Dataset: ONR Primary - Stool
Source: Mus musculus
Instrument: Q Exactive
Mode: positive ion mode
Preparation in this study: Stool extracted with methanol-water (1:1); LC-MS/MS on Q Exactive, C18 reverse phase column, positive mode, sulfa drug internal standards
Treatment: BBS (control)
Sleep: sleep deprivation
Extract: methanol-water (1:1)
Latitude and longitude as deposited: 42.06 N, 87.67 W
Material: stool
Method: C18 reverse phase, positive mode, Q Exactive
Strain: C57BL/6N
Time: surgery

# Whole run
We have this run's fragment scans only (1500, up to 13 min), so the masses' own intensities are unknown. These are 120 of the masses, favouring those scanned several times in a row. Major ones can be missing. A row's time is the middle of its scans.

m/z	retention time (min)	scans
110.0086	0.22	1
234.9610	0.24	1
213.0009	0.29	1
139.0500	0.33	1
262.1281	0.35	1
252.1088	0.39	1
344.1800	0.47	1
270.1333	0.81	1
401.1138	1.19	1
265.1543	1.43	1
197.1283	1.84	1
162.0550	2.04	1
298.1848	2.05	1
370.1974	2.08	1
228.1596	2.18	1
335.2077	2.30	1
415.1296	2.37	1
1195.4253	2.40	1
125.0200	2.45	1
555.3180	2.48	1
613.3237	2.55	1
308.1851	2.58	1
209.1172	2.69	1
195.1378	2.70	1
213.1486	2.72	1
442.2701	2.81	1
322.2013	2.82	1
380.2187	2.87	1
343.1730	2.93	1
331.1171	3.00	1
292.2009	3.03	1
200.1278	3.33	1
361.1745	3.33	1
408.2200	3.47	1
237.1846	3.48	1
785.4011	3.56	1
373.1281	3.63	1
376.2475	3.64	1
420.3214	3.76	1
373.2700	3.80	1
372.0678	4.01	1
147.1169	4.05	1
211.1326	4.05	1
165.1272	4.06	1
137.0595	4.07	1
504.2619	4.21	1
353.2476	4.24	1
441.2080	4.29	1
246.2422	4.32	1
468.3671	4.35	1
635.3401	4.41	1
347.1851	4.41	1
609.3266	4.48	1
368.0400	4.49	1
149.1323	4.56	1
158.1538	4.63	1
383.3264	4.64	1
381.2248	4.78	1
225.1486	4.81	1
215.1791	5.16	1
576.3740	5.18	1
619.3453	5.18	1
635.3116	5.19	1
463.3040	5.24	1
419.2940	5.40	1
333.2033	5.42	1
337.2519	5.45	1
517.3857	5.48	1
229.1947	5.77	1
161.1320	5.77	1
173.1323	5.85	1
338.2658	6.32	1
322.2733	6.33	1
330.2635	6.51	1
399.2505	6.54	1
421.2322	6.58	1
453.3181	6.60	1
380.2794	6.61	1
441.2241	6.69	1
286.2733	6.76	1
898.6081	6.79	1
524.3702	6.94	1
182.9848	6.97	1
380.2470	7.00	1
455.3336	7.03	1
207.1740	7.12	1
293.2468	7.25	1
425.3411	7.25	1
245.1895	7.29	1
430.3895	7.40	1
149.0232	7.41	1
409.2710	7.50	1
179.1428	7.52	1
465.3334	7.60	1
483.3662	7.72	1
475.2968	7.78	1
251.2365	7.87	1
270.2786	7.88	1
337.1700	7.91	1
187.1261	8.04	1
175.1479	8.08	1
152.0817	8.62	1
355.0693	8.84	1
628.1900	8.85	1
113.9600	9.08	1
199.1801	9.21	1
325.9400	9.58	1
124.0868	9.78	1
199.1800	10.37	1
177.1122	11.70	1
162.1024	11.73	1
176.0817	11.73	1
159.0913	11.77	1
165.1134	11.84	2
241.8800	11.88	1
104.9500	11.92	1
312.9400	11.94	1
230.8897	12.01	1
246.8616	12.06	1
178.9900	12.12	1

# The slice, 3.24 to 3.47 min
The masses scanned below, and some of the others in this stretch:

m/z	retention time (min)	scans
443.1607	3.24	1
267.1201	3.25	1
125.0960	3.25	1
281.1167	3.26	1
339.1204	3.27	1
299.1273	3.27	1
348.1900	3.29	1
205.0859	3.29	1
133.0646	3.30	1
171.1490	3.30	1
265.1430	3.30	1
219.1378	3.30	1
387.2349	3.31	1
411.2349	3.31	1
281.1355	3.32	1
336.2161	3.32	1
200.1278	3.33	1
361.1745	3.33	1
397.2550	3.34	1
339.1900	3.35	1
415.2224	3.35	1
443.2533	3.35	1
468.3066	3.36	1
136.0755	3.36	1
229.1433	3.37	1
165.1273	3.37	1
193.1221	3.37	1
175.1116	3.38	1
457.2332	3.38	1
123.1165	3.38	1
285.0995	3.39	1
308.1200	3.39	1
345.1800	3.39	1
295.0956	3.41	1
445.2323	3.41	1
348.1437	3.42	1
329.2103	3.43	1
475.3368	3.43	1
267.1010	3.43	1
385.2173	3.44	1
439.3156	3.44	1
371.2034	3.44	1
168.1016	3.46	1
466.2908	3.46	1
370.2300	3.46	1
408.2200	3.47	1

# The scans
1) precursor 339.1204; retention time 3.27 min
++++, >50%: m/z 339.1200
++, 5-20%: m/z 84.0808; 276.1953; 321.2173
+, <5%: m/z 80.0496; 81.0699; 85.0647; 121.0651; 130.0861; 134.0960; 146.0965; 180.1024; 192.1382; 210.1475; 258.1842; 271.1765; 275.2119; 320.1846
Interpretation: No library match. No formula scored well. Small ions: 146.0965 C10H12N+, 134.0960 C9H12N+, 130.0861 C6H12NO2+, 84.0808 C5H10N+.

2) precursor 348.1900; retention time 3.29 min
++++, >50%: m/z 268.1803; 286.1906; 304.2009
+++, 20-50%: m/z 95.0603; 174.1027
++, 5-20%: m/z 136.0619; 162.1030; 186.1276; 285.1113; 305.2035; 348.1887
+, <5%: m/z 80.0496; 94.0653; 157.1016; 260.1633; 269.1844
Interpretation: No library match. Tentative formulas, best first: C18H26N3O4+ 0.23. Mass differences fit CO2 to 304.2009. Small ions: 136.0619 C5H6N5+, 95.0603 C5H7N2+.

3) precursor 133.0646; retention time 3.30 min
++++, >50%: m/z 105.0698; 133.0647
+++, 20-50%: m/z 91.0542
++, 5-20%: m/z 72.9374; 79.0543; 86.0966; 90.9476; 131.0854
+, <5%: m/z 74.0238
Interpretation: Composition C9H9O+; not identified further. A better scan would help confirm this.
Peaks:
m/z 133.0647 C9H9O+ (precursor)
m/z 105.0698 C8H9+ (loss of CO)
m/z 91.0542 C7H7+ (loss of C2H2O)
m/z 79.0543 C6H7+ (loss of C3H2O)
Structure candidates, most likely first:
indan-2-one, O=C1Cc2ccccc2C1 as [M+H]+ 0.05
Phenylacetylcarbinol, CC(=O)C(O)c1ccccc1 as [M+H-H2O]+ 0.05
something else 0.90

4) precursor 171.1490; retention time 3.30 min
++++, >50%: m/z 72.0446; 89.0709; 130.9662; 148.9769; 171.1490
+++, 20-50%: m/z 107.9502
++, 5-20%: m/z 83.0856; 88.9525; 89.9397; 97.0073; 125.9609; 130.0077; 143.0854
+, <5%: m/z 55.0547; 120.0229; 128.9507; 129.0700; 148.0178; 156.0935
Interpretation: Ion formula probably C9H19N2O+.

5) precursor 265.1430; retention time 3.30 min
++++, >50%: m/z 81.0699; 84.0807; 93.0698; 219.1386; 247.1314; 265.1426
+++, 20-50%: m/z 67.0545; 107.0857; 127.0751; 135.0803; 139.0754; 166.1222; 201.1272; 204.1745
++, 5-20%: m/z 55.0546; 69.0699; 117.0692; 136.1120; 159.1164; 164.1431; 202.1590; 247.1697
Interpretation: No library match. No formula scored well. Mass differences fit CH2O2 to 219.1386, CH2O2 + H2O to 201.1272. Small ions: 159.1164 C12H15+, 136.1120 C9H14N+, 135.0803 C9H11O+, 127.0751 C7H11O2+, 117.0692 C9H9+, 107.0857 C8H11+, 93.0698 C7H9+, 84.0807 C5H10N+, 81.0699 C6H9+, 69.0699 C5H9+, 67.0545 C5H7+, 55.0546 C4H7+.

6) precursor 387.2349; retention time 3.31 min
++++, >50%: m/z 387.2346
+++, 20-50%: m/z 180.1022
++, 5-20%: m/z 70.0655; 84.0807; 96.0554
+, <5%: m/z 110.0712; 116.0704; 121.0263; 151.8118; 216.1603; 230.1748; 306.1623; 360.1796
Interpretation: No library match. No formula scored well. Small ions: 116.0704 C5H10NO2+, 110.0712 C5H8N3+, 96.0554 C4H6N3+, 84.0807 C5H10N+, 70.0655 C4H8N+.

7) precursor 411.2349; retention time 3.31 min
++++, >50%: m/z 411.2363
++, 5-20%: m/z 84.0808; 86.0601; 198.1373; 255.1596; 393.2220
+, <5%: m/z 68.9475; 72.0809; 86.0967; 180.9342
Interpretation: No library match. No formula scored well. Small ions: 86.0967 C5H12N+, 86.0601 C4H8NO+, 84.0808 C5H10N+, 72.0809 C4H10N+.

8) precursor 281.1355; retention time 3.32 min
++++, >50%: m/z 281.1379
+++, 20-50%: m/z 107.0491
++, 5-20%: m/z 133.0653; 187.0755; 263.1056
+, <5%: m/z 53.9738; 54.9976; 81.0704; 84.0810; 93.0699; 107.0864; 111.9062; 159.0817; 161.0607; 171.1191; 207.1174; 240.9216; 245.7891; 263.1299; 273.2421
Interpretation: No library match. No formula scored well. Small ions: 93.0699 C7H9+, 84.0810 C5H10N+, 81.0704 C6H9+.

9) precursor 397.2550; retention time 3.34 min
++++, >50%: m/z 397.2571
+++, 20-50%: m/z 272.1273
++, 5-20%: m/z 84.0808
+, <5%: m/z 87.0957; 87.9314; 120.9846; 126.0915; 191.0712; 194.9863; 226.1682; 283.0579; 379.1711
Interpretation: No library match. No formula scored well. Small ions: 126.0915 C7H12NO+, 84.0808 C5H10N+.

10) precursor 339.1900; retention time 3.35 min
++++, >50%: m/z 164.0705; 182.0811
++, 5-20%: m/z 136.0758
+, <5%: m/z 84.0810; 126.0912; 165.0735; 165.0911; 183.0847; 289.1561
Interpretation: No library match. Tentative formulas, best first: C17H27N2O5+ 0.13. Small ions: 136.0758 C8H10NO+.

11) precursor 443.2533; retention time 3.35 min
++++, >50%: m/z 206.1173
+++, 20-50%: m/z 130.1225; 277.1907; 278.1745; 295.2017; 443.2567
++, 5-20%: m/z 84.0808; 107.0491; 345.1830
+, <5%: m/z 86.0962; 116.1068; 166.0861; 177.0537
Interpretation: C25H35N2O5+; most likely C25H34N2O5 as [M+H]+. No structure assigned.
Peaks:
m/z 443.2567 C25H35N2O5+ (precursor)
m/z 295.2017 C16H27N2O3+
m/z 278.1745 C16H24NO3+
m/z 277.1907 C16H25N2O2+
m/z 206.1173 C12H16NO2+
m/z 130.1225 C7H16NO+
m/z 116.1068 C6H14NO+
m/z 107.0491 C7H7O+
m/z 84.0808 C5H10N+
Structure candidates for C25H34N2O5 [M+H]+, most likely first:
O=C(CCc1ccc(O)cc1)NCCCN(CCCCO)C(=O)CCc1ccc(O)cc1 (in silico) 0.18
something else 0.82

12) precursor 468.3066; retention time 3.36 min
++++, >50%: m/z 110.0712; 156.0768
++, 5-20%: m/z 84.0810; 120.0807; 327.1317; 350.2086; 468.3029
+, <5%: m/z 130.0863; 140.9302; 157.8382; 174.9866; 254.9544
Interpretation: Ion formula probably C24H42N3O6+. A better scan would help confirm this.
Peaks:
m/z 468.3029 C24H42N3O6+ (precursor)
m/z 156.0768 C6H10N3O2+
m/z 120.0807 C8H10N+
m/z 110.0712 C5H8N3+
m/z 84.0810 C5H10N+

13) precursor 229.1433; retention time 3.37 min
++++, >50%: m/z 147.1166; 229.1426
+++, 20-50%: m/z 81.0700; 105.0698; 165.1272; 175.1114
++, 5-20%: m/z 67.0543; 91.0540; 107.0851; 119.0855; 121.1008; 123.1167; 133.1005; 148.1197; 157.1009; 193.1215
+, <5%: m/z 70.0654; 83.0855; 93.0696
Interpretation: Likely the lipid FA 12:2;O2 (C12H20O4, [M+H]+).
Peaks:
m/z 229.1426 C12H21O4+ (precursor)
m/z 193.1215 C12H17O2+ (loss of 2 H2O)
m/z 175.1114 C12H15O+ (loss of 3 H2O)
m/z 165.1272 C11H17O+ (loss of CH2O2 + H2O)
m/z 157.1009 C12H13+
m/z 147.1166 C11H15+
m/z 133.1005 C10H13+
m/z 123.1167 C9H15+
m/z 121.1008 C9H13+
m/z 119.0855 C9H11+
m/z 107.0851 C8H11+
m/z 105.0698 C8H9+
m/z 91.0540 C7H7+
m/z 81.0700 C6H9+
m/z 67.0543 C5H7+

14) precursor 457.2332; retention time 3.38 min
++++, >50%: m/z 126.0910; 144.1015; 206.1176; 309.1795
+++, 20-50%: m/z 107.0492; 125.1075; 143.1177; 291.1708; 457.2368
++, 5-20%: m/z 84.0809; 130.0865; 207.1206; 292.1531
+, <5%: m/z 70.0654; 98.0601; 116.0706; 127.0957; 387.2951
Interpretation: Ion formula probably C25H33N2O6+.
Peaks:
m/z 457.2368 C25H33N2O6+ (precursor)
m/z 309.1795 C16H25N2O4+
m/z 292.1531 C16H22NO4+
m/z 291.1708 C16H23N2O3+
m/z 206.1176 C12H16NO2+
m/z 144.1015 C7H14NO2+
m/z 143.1177 C7H15N2O+
m/z 130.0865 C6H12NO2+
m/z 126.0910 C7H12NO+
m/z 125.1075 C7H13N2+
m/z 116.0706 C5H10NO2+
m/z 107.0492 C7H7O+
m/z 84.0809 C5H10N+
Structure candidates for C25H32N2O6 [M+H]+, most likely first:
O=C(O)CCCN(CCCNC(=O)CCc1ccc(O)cc1)C(=O)CCc1ccc(O)cc1 (in silico) 0.12
something else 0.88

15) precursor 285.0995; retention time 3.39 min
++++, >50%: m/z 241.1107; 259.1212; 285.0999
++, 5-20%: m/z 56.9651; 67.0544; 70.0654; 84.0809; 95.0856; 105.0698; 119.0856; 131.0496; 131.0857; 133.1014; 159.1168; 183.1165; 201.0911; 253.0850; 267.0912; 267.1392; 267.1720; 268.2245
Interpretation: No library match. No formula scored well. Mass differences fit CO2 to 241.1107. Small ions: 133.1014 C10H13+, 131.0857 C10H11+, 119.0856 C9H11+, 105.0698 C8H9+, 95.0856 C7H11+, 84.0809 C5H10N+, 70.0654 C4H8N+, 67.0544 C5H7+.

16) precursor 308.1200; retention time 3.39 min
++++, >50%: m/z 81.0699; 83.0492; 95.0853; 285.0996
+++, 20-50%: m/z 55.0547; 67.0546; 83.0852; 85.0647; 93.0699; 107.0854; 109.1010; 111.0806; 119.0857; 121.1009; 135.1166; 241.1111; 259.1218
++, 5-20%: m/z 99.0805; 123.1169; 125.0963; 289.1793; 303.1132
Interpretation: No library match. No formula scored well. Small ions: 125.0963 C8H13O+, 111.0806 C7H11O+, 107.0854 C8H11+, 99.0805 C6H11O+, 95.0853 C7H11+, 93.0699 C7H9+, 85.0647 C5H9O+, 83.0852 C6H11+, 83.0492 C5H7O+, 81.0699 C6H9+, 67.0546 C5H7+, 55.0547 C4H7+.

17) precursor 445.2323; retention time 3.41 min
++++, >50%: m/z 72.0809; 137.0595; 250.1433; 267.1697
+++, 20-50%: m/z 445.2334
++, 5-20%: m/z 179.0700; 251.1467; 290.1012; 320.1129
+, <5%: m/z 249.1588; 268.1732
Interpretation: [M+H]+ of C24H32N2O6; best candidate, uncertain: JBIR-94, COc1cc(CCC(=O)NCCCCNC(=O)CCc2ccc(O)c(OC)c2)ccc1O. Likely class: Phenols.
Peaks:
m/z 445.2334 C24H33N2O6+ (precursor)
m/z 320.1129 C16H18NO6+
m/z 290.1012 C15H16NO5+
m/z 267.1697 C14H23N2O3+
m/z 250.1433 C14H20NO3+
m/z 249.1588 C14H21N2O2+
m/z 179.0700 C10H11O3+
m/z 137.0595 C8H9O2+
m/z 72.0809 C4H10N+
Structure candidates for C24H32N2O6 [M+H]+, most likely first:
JBIR-94, COc1cc(CCC(=O)NCCCCNC(=O)CCc2ccc(O)c(OC)c2)ccc1O 0.70
something else 0.30

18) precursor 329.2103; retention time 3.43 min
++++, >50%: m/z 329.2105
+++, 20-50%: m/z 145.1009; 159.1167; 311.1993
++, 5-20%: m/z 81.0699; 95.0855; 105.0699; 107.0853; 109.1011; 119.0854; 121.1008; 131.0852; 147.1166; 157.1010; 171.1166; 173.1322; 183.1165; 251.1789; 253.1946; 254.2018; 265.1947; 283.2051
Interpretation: Composition C21H29O3+; not identified further.
Peaks:
m/z 329.2105 C21H29O3+ (precursor)
m/z 311.1993 C21H27O2+ (loss of H2O)
m/z 283.2051 C20H27O+ (loss of CH2O2)
m/z 265.1947 C20H25+ (loss of CH2O2 + H2O)
m/z 254.2018 C19H26+•
m/z 253.1946 C19H25+ (loss of C2H4O3)
m/z 251.1789 C19H23+ (loss of C2H6O3)
m/z 183.1165 C14H15+
m/z 173.1322 C13H17+
m/z 171.1166 C13H15+
m/z 159.1167 C12H15+
m/z 157.1010 C12H13+
m/z 147.1166 C11H15+
m/z 145.1009 C11H13+
m/z 131.0852 C10H11+
m/z 121.1008 C9H13+
m/z 119.0854 C9H11+
m/z 109.1011 C8H13+
m/z 107.0853 C8H11+
m/z 105.0699 C8H9+
m/z 95.0855 C7H11+
m/z 81.0699 C6H9+

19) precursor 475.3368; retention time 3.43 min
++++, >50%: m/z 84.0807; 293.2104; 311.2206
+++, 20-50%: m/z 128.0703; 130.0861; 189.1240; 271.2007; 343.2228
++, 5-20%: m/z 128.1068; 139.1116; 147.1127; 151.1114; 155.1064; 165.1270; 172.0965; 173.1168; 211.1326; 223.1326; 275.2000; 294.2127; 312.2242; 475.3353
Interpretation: Ion formula probably C24H47N2O7+.
Peaks:
m/z 475.3353 C24H47N2O7+ (precursor)
m/z 343.2228 C17H31N2O5+
m/z 311.2206 C18H31O4+
m/z 271.2007 C14H27N2O3+
m/z 223.1326 C13H19O3+
m/z 211.1326 C12H19O3+
m/z 189.1240 C8H17N2O3+
m/z 173.1168 C9H17O3+
m/z 172.0965 C8H14NO3+
m/z 165.1270 C11H17O+
m/z 155.1064 C9H15O2+
m/z 151.1114 C10H15O+
m/z 147.1127 C6H15N2O2+
m/z 139.1116 C9H15O+
m/z 130.0861 C6H12NO2+
m/z 128.1068 C7H14NO+
m/z 128.0703 C6H10NO2+
m/z 84.0807 C5H10N+

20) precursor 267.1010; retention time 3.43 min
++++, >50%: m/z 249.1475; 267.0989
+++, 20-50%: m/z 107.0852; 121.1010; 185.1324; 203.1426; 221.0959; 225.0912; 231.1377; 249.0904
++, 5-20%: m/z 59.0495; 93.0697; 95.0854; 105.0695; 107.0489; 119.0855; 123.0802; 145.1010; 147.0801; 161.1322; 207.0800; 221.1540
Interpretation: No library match. No formula scored well. Mass differences fit H2O to 249.0904, C2H2O to 225.0912, CH2O2 to 221.0959, C2H4O2 to 207.0800. Small ions: 145.1010 C11H13+, 121.1010 C9H13+, 119.0855 C9H11+, 107.0489 C7H7O+, 105.0695 C8H9+, 95.0854 C7H11+, 93.0697 C7H9+, 59.0495 C3H7O+.

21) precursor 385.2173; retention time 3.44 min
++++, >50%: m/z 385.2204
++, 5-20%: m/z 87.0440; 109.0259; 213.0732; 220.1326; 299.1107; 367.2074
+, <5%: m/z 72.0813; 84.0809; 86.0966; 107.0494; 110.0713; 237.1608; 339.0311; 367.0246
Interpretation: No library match. No formula scored well. Mass differences fit H2O to 367.2074. Small ions: 110.0713 C5H8N3+, 107.0494 C7H7O+, 87.0440 C4H7O2+, 86.0966 C5H12N+, 84.0809 C5H10N+, 72.0813 C4H10N+.

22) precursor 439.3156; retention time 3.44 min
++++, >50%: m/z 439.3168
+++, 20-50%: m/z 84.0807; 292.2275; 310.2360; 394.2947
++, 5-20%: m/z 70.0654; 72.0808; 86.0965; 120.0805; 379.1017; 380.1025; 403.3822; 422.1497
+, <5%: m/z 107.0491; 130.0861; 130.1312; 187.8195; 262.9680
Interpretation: Ion formula probably C24H43N2O5+. A better scan would help confirm this.
Peaks:
m/z 439.3168 C24H43N2O5+ (precursor)
m/z 394.2947 C23H40NO4+ (loss of CH3NO)
m/z 292.2275 C18H30NO2+
m/z 130.0861 C6H12NO2+
m/z 120.0805 C8H10N+
m/z 107.0491 C7H7O+
m/z 86.0965 C5H12N+
m/z 84.0807 C5H10N+
m/z 72.0808 C4H10N+
m/z 70.0654 C4H8N+

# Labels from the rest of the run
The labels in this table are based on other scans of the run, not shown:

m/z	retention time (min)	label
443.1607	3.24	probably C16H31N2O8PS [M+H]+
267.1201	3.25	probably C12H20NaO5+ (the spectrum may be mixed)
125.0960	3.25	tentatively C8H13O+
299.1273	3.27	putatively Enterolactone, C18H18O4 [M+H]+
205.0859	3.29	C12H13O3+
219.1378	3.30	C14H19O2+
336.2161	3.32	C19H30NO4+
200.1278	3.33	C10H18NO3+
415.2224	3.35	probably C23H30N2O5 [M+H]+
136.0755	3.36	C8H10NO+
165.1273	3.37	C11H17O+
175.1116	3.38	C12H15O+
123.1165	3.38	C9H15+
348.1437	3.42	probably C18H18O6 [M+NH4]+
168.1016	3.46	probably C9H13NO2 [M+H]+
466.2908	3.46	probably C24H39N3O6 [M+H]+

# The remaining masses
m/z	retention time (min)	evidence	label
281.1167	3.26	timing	probably [M+H-H2O]+ of the molecule that gives 299.1273 (putatively Enterolactone)
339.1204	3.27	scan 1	unlabelled
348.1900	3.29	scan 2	unlabelled
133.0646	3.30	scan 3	probably C9H9O+
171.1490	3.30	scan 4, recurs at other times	tentatively C9H19N2O+ (perhaps background, or a peak's tail)
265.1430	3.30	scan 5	unlabelled
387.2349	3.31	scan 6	unlabelled
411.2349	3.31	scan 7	unlabelled
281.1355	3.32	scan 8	unlabelled
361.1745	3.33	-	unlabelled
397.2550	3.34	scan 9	unlabelled
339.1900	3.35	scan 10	unlabelled
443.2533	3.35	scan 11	probably C25H34N2O5 [M+H]+
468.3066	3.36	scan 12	tentatively C24H42N3O6+
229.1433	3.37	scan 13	likely FA 12:2;O2, C12H20O4 [M+H]+
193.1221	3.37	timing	probably [M+H-2H2O]+ of the molecule that gives 229.1433 (likely FA 12:2;O2)
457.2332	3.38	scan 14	tentatively C25H33N2O6+
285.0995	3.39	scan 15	unlabelled
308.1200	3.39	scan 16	unlabelled
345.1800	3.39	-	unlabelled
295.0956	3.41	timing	probably [M+H-2H2O]+ of the molecule that gives 348.1437 (C18H18O6)
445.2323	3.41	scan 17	tentatively JBIR-94, C24H32N2O6 [M+H]+
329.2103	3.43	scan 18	C21H29O3+
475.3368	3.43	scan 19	tentatively C24H47N2O7+
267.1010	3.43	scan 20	unlabelled
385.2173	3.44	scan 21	unlabelled
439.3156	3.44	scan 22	tentatively C24H43N2O5+
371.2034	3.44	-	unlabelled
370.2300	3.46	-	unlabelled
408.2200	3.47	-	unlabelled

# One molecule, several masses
- At 3.27 min, 2 masses probably come from one molecule, putatively Enterolactone (C18H18O4): 299.1273 [M+H]+ and 281.1167 [M+H-H2O]+.
- At 3.37 min, 2 masses probably come from one molecule, likely FA 12:2;O2 (C12H20O4): 229.1433 [M+H]+ and 193.1221 [M+H-2H2O]+.
- At 3.42 min, 2 masses probably come from one molecule, C18H18O6: 348.1437 [M+NH4]+ and 295.0956 [M+H-2H2O]+.